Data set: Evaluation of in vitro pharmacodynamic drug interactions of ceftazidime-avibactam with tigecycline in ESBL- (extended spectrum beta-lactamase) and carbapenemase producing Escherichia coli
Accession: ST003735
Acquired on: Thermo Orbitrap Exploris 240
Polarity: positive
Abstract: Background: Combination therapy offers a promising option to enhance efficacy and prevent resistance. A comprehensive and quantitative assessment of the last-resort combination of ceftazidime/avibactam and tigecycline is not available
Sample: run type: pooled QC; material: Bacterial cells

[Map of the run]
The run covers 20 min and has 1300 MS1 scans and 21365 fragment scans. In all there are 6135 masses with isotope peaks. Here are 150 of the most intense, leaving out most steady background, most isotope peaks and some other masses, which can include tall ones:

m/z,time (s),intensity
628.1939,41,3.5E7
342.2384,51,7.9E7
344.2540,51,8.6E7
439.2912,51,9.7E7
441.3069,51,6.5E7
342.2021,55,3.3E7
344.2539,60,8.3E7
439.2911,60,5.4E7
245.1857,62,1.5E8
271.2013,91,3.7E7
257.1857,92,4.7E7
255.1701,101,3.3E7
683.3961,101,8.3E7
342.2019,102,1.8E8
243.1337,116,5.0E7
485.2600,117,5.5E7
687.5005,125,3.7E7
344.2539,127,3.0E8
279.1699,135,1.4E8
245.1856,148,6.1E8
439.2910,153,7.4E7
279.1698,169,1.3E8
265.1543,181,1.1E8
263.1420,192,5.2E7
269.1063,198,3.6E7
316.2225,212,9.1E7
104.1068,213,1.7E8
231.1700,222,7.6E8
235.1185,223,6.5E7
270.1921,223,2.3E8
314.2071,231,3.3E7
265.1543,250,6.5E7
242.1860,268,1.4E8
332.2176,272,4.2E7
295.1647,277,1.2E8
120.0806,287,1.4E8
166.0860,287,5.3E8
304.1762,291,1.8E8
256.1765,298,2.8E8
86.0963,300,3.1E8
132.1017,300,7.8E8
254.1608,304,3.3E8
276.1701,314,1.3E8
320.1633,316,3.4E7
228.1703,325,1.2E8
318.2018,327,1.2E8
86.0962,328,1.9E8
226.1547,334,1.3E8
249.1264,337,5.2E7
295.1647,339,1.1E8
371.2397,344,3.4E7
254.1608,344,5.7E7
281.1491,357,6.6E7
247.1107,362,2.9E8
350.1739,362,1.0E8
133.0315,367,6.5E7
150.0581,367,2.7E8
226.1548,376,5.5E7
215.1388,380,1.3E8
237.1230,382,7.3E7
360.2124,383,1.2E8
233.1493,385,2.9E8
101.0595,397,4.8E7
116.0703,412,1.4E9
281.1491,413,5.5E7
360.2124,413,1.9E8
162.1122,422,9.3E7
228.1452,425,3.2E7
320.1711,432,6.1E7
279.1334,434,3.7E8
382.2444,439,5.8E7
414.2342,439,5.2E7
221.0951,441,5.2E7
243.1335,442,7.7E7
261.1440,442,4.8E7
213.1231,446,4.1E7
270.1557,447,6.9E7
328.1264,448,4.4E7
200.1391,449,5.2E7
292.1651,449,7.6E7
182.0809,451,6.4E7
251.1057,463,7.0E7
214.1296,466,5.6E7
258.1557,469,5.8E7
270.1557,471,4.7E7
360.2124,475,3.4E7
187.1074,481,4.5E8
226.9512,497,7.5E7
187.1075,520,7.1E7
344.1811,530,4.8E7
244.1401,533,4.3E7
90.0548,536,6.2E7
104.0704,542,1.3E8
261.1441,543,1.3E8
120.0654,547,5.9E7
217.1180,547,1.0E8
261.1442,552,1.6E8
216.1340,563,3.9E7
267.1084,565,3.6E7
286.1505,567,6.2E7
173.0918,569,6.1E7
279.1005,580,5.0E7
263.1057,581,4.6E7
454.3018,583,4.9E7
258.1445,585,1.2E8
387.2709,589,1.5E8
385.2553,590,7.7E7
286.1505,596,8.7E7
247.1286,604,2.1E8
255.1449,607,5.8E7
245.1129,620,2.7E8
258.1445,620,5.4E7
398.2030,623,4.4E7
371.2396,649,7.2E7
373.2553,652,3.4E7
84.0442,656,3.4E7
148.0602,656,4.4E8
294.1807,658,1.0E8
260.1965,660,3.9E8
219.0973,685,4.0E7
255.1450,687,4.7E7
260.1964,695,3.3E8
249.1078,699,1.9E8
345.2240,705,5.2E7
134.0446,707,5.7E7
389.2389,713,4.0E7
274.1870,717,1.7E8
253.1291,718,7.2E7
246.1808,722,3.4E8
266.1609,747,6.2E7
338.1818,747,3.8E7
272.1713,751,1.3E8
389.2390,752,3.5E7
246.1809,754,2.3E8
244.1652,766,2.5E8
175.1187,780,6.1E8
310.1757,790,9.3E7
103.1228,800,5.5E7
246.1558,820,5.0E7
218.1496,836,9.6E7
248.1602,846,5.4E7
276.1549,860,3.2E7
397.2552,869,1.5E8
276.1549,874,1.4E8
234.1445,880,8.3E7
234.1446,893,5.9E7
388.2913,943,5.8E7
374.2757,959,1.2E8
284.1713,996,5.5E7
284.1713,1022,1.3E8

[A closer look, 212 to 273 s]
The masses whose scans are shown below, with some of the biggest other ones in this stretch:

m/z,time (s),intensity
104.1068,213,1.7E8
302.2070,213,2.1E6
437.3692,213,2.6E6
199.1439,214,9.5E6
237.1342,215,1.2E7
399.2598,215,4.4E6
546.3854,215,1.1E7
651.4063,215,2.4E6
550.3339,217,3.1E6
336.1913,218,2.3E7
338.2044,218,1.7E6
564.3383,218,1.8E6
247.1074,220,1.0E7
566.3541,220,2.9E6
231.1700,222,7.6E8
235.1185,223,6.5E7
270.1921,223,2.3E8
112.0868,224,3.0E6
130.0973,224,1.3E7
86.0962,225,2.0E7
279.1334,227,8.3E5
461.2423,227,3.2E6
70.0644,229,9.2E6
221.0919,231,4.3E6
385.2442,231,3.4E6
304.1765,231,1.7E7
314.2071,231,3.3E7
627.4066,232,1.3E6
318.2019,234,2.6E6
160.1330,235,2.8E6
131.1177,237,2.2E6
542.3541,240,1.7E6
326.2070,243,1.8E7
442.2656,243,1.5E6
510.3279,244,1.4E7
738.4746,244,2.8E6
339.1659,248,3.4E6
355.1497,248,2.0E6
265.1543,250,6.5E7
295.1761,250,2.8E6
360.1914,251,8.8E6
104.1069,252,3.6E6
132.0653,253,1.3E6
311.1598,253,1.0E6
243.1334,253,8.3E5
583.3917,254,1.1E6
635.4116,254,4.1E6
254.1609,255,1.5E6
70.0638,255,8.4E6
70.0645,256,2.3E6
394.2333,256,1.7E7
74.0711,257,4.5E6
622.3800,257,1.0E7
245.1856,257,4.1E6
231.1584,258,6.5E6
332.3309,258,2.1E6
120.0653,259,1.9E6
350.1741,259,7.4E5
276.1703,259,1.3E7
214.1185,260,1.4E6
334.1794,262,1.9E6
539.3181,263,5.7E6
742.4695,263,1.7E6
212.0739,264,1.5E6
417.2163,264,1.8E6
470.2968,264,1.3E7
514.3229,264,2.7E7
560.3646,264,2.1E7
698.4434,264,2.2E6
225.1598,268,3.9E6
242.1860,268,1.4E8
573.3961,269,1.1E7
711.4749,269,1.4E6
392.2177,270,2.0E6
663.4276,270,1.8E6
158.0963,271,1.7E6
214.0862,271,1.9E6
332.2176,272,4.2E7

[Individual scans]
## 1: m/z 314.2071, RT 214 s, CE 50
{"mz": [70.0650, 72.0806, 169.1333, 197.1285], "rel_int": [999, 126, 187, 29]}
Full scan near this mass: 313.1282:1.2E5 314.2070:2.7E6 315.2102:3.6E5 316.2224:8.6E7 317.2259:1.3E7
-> Tentatively Pro-Val-Val, CC(C)C(NC(=O)C(NC(=O)C1CCCN1)C(C)C)C(=O)O or a related isomer (C15H27N3O4, [M+H]+).
Fragment ions:
- 70.0650 C4H8N+
- 72.0806 C4H10N+
- 169.1333 C9H17N2O+

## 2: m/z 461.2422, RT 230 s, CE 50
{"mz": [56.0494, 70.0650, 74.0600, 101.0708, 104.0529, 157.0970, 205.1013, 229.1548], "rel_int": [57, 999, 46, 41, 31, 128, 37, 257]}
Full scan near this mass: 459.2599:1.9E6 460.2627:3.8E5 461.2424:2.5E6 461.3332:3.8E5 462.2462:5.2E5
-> The ion is C20H37N4O6S+. Class: Carboxylic acids and derivatives.
Fragment ions:
- 56.0494 C3H6N+
- 70.0650 C4H8N+
- 74.0600 C3H8NO+
- 101.0708 C4H9N2O+
- 157.0970 C7H13N2O2+
- 229.1548 C11H21N2O3+

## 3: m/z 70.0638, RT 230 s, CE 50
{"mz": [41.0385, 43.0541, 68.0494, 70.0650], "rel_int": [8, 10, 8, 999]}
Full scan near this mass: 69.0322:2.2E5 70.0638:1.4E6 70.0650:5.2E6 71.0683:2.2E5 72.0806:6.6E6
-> Best ion formula, uncertain: C4H8N+.
Fragment ions:
- 41.0385 C3H5+ (loss of CH3N)
- 43.0541 C3H7+ (loss of HCN)
- 70.0650 C4H8N+ precursor

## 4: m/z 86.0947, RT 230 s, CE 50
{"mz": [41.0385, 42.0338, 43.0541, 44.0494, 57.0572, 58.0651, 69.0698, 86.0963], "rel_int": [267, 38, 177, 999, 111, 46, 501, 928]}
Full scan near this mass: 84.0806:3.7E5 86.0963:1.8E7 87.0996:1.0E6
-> Likely formula C5H11N ([M+H]+, ion C5H12N+).
Fragment ions:
- 41.0385 C3H5+ (loss of C2H7N)
- 43.0541 C3H7+ (loss of C2H5N)
- 44.0494 C2H6N+ (loss of C3H6)
- 58.0651 C3H8N+ (loss of C2H4)
- 69.0698 C5H9+ (loss of NH3)
- 86.0963 C5H12N+ precursor
Chance of each structure for C5H11N [M+H]+:
- Piperidine, C1CCNCC1, p=11%
- other, p=89%

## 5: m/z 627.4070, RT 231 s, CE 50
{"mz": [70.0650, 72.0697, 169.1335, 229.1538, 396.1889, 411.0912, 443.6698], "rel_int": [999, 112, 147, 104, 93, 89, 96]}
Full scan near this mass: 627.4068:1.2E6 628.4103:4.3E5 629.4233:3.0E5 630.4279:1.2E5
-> This mass peaks at the same time as that of scan 1, and the two masses fit one molecule, C15H27N3O4, as [M+H]+ there and [2M+H]+ here. The ion is then C30H55N6O8+.
Fragment ions:
- 70.0650 C4H8N+
- 169.1335 C9H17N2O+
- 229.1538 C11H21N2O3+

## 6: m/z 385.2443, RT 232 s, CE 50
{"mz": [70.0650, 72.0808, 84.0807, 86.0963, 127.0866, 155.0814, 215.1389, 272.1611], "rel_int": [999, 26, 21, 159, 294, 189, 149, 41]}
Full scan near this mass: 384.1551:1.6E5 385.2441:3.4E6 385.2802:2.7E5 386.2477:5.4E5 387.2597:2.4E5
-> Likely formula C18H32N4O5 ([M+H]+, ion C18H33N4O5+).
Fragment ions:
- 70.0650 C4H8N+
- 86.0963 C5H12N+
- 127.0866 C6H11N2O+
- 155.0814 C7H11N2O2+
- 215.1389 C10H19N2O3+
- 272.1611 C12H22N3O4+
Chance of each structure for C18H32N4O5 [M+H]+:
- CCC(C)C(N)C(=O)NCC(=O)N1CCCC1C(=O)NC(C(=O)O)C(C)C (in silico), p=12%
- other, p=88%

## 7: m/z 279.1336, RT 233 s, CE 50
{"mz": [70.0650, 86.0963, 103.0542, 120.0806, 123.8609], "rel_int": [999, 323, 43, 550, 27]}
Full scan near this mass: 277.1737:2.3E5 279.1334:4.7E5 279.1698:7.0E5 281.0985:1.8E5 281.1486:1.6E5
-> Likely formula C14H18N2O4 ([M+H]+, ion C14H19N2O4+).
Fragment ions:
- 70.0650 C4H8N+
- 86.0963 C5H12N+
- 103.0542 C8H7+
- 120.0806 C8H10N+

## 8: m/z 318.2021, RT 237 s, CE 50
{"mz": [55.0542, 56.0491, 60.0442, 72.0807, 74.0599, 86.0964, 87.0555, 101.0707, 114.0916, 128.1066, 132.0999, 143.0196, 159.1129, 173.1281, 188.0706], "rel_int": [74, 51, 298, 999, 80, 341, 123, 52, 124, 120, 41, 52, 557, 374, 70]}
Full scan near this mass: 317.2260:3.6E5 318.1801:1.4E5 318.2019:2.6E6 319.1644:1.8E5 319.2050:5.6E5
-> Likely formula C14H27N3O5 ([M+H]+, ion C14H28N3O5+). Class: Carboxylic acids and derivatives.
Fragment ions:
- 55.0542 C4H7+
- 56.0491 C3H6N+
- 60.0442 C2H6NO+
- 72.0807 C4H10N+
- 74.0599 C3H8NO+
- 86.0964 C5H12N+
- 87.0555 C3H7N2O+
- 101.0707 C4H9N2O+
- 114.0916 C6H12NO+
- 128.1066 C7H14NO+
- 159.1129 C7H15N2O2+
- 173.1281 C8H17N2O2+
Chance of each structure for C14H27N3O5 [M+H]+:
- Ser-Val-Leu, CC(C)CC(NC(=O)C(NC(=O)C(N)CO)C(C)C)C(=O)O, p=12%
- Ser-Leu-Val, CC(C)CC(NC(=O)C(N)CO)C(=O)NC(C(=O)O)C(C)C, p=6%
- Ser-Val-Ile, CCC(C)C(NC(=O)C(NC(=O)C(N)CO)C(C)C)C(=O)O, p=4%
- other, p=78%

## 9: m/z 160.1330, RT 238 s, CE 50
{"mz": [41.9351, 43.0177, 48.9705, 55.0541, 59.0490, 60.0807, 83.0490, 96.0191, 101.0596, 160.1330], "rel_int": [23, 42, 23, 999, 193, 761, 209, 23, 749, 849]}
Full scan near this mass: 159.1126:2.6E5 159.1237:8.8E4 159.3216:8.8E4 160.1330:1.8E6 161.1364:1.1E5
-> The ion is C8H18NO2+.
Fragment ions:
- 43.0177 C2H3O+
- 55.0541 C4H7+
- 59.0490 C3H7O+
- 60.0807 C3H10N+
- 83.0490 C5H7O+
- 101.0596 C5H9O2+ (loss of C3H9N)
- 160.1330 C8H18NO2+ precursor

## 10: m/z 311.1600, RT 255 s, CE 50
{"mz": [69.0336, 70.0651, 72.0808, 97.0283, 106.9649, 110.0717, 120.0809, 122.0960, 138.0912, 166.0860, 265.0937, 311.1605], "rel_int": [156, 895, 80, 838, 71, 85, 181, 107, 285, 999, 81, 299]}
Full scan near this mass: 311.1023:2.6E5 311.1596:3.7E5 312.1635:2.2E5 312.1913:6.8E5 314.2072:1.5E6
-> Small ions: 166.0860 C9H12NO2+, 138.0912 C8H12NO+, 122.0960 C8H12N+, 120.0809 C8H10N+, 97.0283 C5H5O2+, 72.0808 C4H10N+, 70.0651 C4H8N+, 69.0336 C4H5O+.

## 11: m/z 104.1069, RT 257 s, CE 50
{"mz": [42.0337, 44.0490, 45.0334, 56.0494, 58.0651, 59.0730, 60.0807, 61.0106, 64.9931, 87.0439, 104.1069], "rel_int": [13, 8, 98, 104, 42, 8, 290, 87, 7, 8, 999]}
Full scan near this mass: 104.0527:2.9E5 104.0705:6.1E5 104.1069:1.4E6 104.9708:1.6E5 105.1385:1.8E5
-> Likely Choline, C[N+](C)(C)CCO (C5H14NO, [M]+). Class: Organonitrogen compounds.
Fragment ions:
- 42.0337 C2H4N+
- 45.0334 C2H5O+ (loss of C3H9N)
- 56.0494 C3H6N+
- 58.0651 C3H8N+ dimethyliminium
- 60.0807 C3H10N+ protonated trimethylamine
- 104.1069 C5H14NO+ precursor
Chance of each structure for C5H14NO [M]+:
- Choline, C[N+](C)(C)CCO, p=89%
- other, p=11%

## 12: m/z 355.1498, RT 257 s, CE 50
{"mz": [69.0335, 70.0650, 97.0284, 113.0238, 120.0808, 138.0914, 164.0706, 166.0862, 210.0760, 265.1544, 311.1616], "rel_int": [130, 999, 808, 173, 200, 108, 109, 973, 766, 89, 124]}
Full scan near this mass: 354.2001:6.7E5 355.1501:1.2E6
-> Likely formula C16H22N2O7 ([M+H]+, ion C16H23N2O7+). Class: Carboxylic acids and derivatives.
Fragment ions:
- 69.0335 C4H5O+
- 70.0650 C4H8N+
- 97.0284 C5H5O2+
- 113.0238 C5H5O3+
- 120.0808 C8H10N+
- 138.0914 C8H12NO+
- 164.0706 C9H10NO2+
- 166.0862 C9H12NO2+
- 210.0760 C10H12NO4+
- 265.1544 C14H21N2O3+ (loss of C2H2O4)

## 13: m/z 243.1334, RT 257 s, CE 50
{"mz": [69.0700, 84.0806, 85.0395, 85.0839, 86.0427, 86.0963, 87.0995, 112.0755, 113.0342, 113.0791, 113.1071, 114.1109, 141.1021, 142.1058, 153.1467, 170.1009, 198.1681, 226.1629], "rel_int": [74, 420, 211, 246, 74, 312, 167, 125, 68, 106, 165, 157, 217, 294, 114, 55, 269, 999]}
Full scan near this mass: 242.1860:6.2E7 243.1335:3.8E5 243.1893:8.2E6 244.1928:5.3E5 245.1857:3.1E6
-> The ion is C11H19N2O4+. This scan alone may not settle the call. Much of the strong signal is not assigned to this ion. The spectrum may be mixed.

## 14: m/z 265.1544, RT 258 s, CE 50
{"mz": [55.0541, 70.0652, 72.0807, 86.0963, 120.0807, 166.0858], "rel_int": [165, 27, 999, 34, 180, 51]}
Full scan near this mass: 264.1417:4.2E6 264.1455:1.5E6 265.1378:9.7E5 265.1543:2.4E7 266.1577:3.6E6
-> [M+H]+ of C14H20N2O3; probably Valylphenylalanine, CC(C)C(N)C(=O)NC(Cc1ccccc1)C(=O)O or a near isomer. Class: Carboxylic acids and derivatives.
Fragment ions:
- 55.0541 C4H7+
- 72.0807 C4H10N+
- 120.0807 C8H10N+
- 166.0858 C9H12NO2+ (loss of C5H9NO)
Chance of each structure for C14H20N2O3 [M+H]+:
- Valylphenylalanine, CC(C)C(N)C(=O)NC(Cc1ccccc1)C(=O)O, p=44%
- other, p=56%

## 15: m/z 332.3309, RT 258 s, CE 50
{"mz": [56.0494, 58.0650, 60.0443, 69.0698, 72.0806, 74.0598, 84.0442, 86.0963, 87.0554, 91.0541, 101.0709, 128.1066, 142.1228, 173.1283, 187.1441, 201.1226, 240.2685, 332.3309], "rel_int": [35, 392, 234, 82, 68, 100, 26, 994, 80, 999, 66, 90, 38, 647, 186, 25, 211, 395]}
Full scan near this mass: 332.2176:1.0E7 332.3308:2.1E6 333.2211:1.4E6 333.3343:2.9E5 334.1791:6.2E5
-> [M]+ of C23H42N; probably Benzyl-dimethyl-tetradecylammonium, CCCCCCCCCCCCCC[N+](C)(C)Cc1ccccc1 or a near isomer. Class: Benzene and substituted derivatives. The spectrum may be mixed.
Fragment ions:
- 58.0650 C3H8N+
- 69.0698 C5H9+
- 72.0806 C4H10N+
- 86.0963 C5H12N+
- 91.0541 C7H7+
- 240.2685 C16H34N+ (loss of C7H8)
- 332.3309 C23H42N+ precursor

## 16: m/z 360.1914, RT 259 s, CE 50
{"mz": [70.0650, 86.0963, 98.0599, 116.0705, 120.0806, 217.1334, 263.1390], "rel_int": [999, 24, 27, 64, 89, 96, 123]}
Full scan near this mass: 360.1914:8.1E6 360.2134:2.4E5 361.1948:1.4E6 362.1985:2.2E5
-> [M+H]+ of C19H25N3O4; probably Pro-Pro-Phe, O=C(O)C(Cc1ccccc1)NC(=O)C1CCCN1C(=O)C1CCCN1 or a near isomer. Class: Polypeptides.
Fragment ions:
- 70.0650 C4H8N+
- 116.0705 C5H10NO2+
- 120.0806 C8H10N+
- 217.1334 C13H17N2O+
- 263.1390 C14H19N2O3+ (loss of C5H7NO)

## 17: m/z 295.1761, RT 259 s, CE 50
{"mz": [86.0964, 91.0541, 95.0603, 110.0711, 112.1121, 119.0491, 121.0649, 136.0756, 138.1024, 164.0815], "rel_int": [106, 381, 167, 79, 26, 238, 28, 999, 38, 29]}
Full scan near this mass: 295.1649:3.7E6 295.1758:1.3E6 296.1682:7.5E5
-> Best ion formula, uncertain: C14H23N4O3+. The spectrum may be mixed.
Fragment ions:
- 86.0964 C5H12N+
- 91.0541 C7H7+
- 95.0603 C5H7N2+
- 110.0711 C5H8N3+
- 119.0491 C8H7O+
- 136.0756 C8H10NO+

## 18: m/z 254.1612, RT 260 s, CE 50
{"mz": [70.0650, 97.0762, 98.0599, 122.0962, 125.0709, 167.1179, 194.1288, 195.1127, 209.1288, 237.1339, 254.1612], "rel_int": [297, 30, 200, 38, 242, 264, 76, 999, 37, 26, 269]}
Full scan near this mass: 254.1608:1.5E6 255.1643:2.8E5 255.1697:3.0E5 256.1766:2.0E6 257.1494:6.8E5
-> Tentatively Verpacamide A, NC(N)=NCCCC1NC(=O)C2CCCN2C1=O or a related isomer (C11H19N5O2, [M+H]+). Class: Carboxylic acids and derivatives.
Fragment ions:
- 70.0650 C4H8N+
- 98.0599 C5H8NO+
- 125.0709 C6H9N2O+
- 167.1179 C9H15N2O+ (loss of C2H5N3O)
- 194.1288 C10H16N3O+ (loss of CH4N2O)
- 195.1127 C10H15N2O2+ (loss of CH5N3)
- 254.1612 C11H20N5O2+ precursor

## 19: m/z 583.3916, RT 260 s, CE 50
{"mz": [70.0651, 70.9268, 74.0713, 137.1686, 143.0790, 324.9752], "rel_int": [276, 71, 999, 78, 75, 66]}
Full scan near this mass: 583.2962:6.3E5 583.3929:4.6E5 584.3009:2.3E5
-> Small ions: 74.0713 C2H8N3+, 70.0651 C4H8N+. The spectrum may be mixed.

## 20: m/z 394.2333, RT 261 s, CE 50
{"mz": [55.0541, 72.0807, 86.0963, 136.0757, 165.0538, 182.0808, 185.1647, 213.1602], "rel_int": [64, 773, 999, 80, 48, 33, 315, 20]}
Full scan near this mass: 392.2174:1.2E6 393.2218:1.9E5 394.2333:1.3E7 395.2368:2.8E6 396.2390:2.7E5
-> Tentatively Leu-Val-Tyr, CC(C)CC(N)C(=O)NC(C(=O)NC(Cc1ccc(O)cc1)C(=O)O)C(C)C or a related isomer (C20H31N3O5, [M+H]+). Class: Polypeptides.
Fragment ions:
- 55.0541 C4H7+
- 72.0807 C4H10N+
- 86.0963 C5H12N+
- 136.0757 C8H10NO+
- 165.0538 C9H9O3+
- 185.1647 C10H21N2O+
Chance of each structure for C20H31N3O5 [M+H]+:
- Leu-Val-Tyr, CC(C)CC(N)C(=O)NC(C(=O)NC(Cc1ccc(O)cc1)C(=O)O)C(C)C, p=41%
- Ile-Val-Tyr, CCC(C)C(N)C(=O)NC(C(=O)NC(Cc1ccc(O)cc1)C(=O)O)C(C)C, p=12%
- other, p=47%

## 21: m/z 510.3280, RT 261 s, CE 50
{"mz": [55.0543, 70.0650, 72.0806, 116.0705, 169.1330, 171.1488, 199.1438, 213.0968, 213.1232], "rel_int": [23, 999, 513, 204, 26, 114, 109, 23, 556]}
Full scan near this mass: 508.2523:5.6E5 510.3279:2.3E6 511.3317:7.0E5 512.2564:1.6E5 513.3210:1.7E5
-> Tentatively CC(C)C(N)C(=O)NC(C(=O)NC(C(=O)N1CCCC1C(=O)N1CCCC1C(=O)O)C(C)C)C(C)C or a related isomer (C25H43N5O6, [M+H]+). Class: Polypeptides.
Fragment ions:
- 70.0650 C4H8N+
- 72.0806 C4H10N+
- 116.0705 C5H10NO2+
- 171.1488 C9H19N2O+
- 199.1438 C10H19N2O2+
- 213.1232 C10H17N2O3+
Chance of each structure for C25H43N5O6 [M+H]+:
- CC(C)C(N)C(=O)NC(C(=O)NC(C(=O)N1CCCC1C(=O)N1CCCC1C(=O)O)C(C)C)C(C)C, p=47%
- other, p=53%

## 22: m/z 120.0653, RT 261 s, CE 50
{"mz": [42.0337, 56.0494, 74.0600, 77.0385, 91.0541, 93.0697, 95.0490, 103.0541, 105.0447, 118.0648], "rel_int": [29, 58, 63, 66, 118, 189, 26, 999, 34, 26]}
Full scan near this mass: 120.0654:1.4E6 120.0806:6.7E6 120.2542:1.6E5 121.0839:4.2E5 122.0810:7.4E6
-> The ion is C4H10NO3+. The spectrum may be mixed.

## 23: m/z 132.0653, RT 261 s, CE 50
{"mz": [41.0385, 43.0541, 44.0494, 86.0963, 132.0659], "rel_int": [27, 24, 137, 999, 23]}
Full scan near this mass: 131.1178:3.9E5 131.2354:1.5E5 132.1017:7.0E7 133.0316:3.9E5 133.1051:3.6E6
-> Best ion formula, uncertain: C5H10NO3+. Much of the strong signal is not assigned to this ion. The spectrum may be mixed.

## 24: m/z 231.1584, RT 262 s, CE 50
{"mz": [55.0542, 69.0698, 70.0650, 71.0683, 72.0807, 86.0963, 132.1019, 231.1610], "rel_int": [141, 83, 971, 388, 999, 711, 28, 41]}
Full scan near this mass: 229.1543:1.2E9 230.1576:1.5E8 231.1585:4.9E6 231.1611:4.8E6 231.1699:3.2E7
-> Small ions: 86.0963 C5H12N+, 72.0807 C4H10N+, 70.0650 C4H8N+, 69.0698 C5H9+, 55.0542 C4H7+. The spectrum may be mixed.

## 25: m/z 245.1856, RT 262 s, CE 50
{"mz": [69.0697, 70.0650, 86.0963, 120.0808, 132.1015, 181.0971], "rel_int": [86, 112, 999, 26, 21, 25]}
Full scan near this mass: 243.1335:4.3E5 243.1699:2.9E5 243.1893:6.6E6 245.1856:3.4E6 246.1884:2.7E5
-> Tentatively H-Leu-Ile-OH, CCC(C)C(NC(=O)C(N)CC(C)C)C(=O)O or a related isomer (C12H24N2O3, [M+H]+). Class: Carboxylic acids and derivatives.
Fragment ions:
- 69.0697 C5H9+
- 70.0650 C4H8N+
- 86.0963 C5H12N+

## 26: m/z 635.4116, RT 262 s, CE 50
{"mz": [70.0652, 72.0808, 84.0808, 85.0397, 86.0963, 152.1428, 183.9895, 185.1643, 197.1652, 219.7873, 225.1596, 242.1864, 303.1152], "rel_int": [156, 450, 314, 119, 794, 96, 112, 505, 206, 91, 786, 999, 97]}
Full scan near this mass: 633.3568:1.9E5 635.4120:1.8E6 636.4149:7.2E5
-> Best ion formula, uncertain: C32H55N6O7+.
Fragment ions:
- 70.0652 C4H8N+
- 72.0808 C4H10N+
- 84.0808 C5H10N+
- 85.0397 C3H5N2O+
- 86.0963 C5H12N+
- 152.1428 C10H18N+
- 185.1643 C10H21N2O+
- 197.1652 C11H21N2O+
- 225.1596 C12H21N2O2+
- 242.1864 C12H24N3O2+

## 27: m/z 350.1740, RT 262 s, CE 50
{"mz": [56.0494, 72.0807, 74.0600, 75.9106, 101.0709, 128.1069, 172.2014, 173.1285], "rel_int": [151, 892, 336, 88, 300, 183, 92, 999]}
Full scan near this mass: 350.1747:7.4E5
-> Tentatively Thr-Val-Met, CSCCC(NC(=O)C(NC(=O)C(N)C(C)O)C(C)C)C(=O)O or a related isomer (C14H27N3O5S, [M+H]+). Class: Carboxylic acids and derivatives.
Fragment ions:
- 56.0494 C3H6N+
- 72.0807 C4H10N+
- 74.0600 C3H8NO+
- 101.0709 C4H9N2O+
- 128.1069 C7H14NO+
- 173.1285 C8H17N2O2+

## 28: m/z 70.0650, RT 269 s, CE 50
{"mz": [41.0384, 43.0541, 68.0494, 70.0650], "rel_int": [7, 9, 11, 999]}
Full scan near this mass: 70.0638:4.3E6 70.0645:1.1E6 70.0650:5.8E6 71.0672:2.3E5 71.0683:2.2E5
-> The ion is C4H8N+. Possibly formed in the source.
Fragment ions:
- 41.0384 C3H5+ (loss of CH3N)
- 43.0541 C3H7+ (loss of HCN)
- 70.0650 C4H8N+ precursor

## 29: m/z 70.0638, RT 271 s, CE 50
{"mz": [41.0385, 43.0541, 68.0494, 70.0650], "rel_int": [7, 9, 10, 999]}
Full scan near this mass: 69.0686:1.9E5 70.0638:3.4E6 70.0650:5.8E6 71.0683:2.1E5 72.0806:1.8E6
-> Best ion formula, uncertain: C4H8N+.
Fragment ions:
- 41.0385 C3H5+ (loss of CH3N)
- 43.0541 C3H7+ (loss of HCN)
- 70.0650 C4H8N+ precursor

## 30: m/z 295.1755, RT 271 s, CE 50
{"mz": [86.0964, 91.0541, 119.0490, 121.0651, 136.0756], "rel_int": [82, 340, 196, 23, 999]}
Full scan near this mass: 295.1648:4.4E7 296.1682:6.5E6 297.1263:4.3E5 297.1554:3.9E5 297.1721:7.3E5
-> Best ion formula, uncertain: C14H23N4O3+. The spectrum may be mixed.
Fragment ions:
- 86.0964 C5H12N+
- 91.0541 C7H7+
- 119.0490 C8H7O+
- 136.0756 C8H10NO+

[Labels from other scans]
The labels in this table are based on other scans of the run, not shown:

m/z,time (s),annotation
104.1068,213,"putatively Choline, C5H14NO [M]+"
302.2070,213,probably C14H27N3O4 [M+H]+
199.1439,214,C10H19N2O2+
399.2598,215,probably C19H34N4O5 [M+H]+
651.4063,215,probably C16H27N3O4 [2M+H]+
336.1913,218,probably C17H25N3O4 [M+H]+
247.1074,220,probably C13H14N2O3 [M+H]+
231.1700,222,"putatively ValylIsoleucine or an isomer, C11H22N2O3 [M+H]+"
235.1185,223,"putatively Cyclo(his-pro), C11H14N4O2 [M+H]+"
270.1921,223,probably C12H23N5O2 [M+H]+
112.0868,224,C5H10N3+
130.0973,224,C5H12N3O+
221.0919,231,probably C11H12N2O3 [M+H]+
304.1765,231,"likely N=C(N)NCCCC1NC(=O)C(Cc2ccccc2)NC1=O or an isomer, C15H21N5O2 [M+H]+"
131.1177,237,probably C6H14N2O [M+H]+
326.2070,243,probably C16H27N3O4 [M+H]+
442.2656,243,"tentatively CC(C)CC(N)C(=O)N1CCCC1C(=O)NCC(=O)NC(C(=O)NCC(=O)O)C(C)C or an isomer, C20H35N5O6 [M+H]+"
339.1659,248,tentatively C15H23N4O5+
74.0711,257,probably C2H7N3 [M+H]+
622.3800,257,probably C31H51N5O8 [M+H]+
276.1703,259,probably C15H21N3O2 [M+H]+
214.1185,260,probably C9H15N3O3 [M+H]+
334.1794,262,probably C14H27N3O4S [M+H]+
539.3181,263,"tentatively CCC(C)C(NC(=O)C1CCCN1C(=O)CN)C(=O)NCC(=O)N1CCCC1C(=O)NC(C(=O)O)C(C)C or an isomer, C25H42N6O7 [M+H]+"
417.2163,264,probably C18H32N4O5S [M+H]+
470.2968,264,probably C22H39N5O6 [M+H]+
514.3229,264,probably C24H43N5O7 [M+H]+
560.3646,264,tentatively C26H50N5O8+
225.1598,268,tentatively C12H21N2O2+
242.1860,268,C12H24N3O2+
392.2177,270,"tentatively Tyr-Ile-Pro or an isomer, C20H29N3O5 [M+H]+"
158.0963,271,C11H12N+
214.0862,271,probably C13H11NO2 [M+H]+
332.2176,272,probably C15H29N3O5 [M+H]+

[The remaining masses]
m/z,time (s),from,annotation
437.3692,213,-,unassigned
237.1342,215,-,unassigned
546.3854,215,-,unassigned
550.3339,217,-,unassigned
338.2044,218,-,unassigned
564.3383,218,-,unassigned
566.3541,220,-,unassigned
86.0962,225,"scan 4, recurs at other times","probably C5H11N [M+H]+ (perhaps background, or a peak's tail)"
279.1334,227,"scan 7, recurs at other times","probably C14H18N2O4 [M+H]+ (perhaps background, or a peak's tail)"
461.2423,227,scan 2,C20H37N4O6S+
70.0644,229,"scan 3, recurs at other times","tentatively C4H8N+ (perhaps background, or a peak's tail)"
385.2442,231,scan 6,probably C18H32N4O5 [M+H]+
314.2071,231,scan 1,"tentatively Pro-Val-Val or an isomer, C15H27N3O4 [M+H]+"
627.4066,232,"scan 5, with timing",probably [2M+H]+ of the molecule that gives 314.2071 (tentatively Pro-Val-Val or an isomer)
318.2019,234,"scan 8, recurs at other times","probably C14H27N3O5 [M+H]+ (perhaps background, or a peak's tail)"
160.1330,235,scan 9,C8H18NO2+
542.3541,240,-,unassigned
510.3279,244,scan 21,"tentatively CC(C)C(N)C(=O)NC(C(=O)NC(C(=O)N1CCCC1C(=O)N1CCCC1C(=O)O)C(C)C)C(C)C or an isomer, C25H43N5O6 [M+H]+"
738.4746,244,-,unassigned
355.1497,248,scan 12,probably C16H22N2O7 [M+H]+
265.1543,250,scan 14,"likely Valylphenylalanine or an isomer, C14H20N2O3 [M+H]+"
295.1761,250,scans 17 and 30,tentatively C14H23N4O3+ (the spectrum may be mixed)
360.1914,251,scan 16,"likely Pro-Pro-Phe or an isomer, C19H25N3O4 [M+H]+"
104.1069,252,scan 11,"likely Choline, C5H14NO [M]+"
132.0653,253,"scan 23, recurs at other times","tentatively C5H10NO3+ (the spectrum may be mixed) (perhaps background, or a peak's tail)"
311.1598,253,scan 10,unassigned
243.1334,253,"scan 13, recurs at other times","probably C11H19N2O4+ (the spectrum may be mixed) (perhaps background, or a peak's tail)"
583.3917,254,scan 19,unassigned
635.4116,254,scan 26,tentatively C32H55N6O7+
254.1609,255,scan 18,"tentatively Verpacamide A or an isomer, C11H19N5O2 [M+H]+"
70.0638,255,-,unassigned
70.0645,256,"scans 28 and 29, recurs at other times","C4H8N+ (perhaps background, or a peak's tail)"
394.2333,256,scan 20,"tentatively Leu-Val-Tyr or an isomer, C20H31N3O5 [M+H]+"
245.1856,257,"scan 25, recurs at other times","tentatively H-Leu-Ile-OH or an isomer, C12H24N2O3 [M+H]+ (perhaps background, or a peak's tail)"
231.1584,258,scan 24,unassigned
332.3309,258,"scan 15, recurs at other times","likely Benzyl-dimethyl-tetradecylammonium or an isomer, C23H42N [M]+ (the spectrum may be mixed), usually a lab contaminant (perhaps background, or a peak's tail)"
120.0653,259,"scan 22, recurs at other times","probably C4H10NO3+ (the spectrum may be mixed) (perhaps background, or a peak's tail)"
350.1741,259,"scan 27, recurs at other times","tentatively Thr-Val-Met or an isomer, C14H27N3O5S [M+H]+ (perhaps background, or a peak's tail)"
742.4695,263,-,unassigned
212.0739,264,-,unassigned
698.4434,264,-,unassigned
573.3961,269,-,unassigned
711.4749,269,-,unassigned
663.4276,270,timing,probably [2M+H]+ of the molecule that gives 332.2176 (C15H29N3O5)

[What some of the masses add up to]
- At 231 s, 2 masses probably come from one molecule, tentatively Pro-Val-Val or an isomer (C15H27N3O4): 314.2071 [M+H]+ and 627.4066 [2M+H]+.
- At 272 s, 2 masses probably come from one molecule, C15H29N3O5: 332.2176 [M+H]+ and 663.4276 [2M+H]+.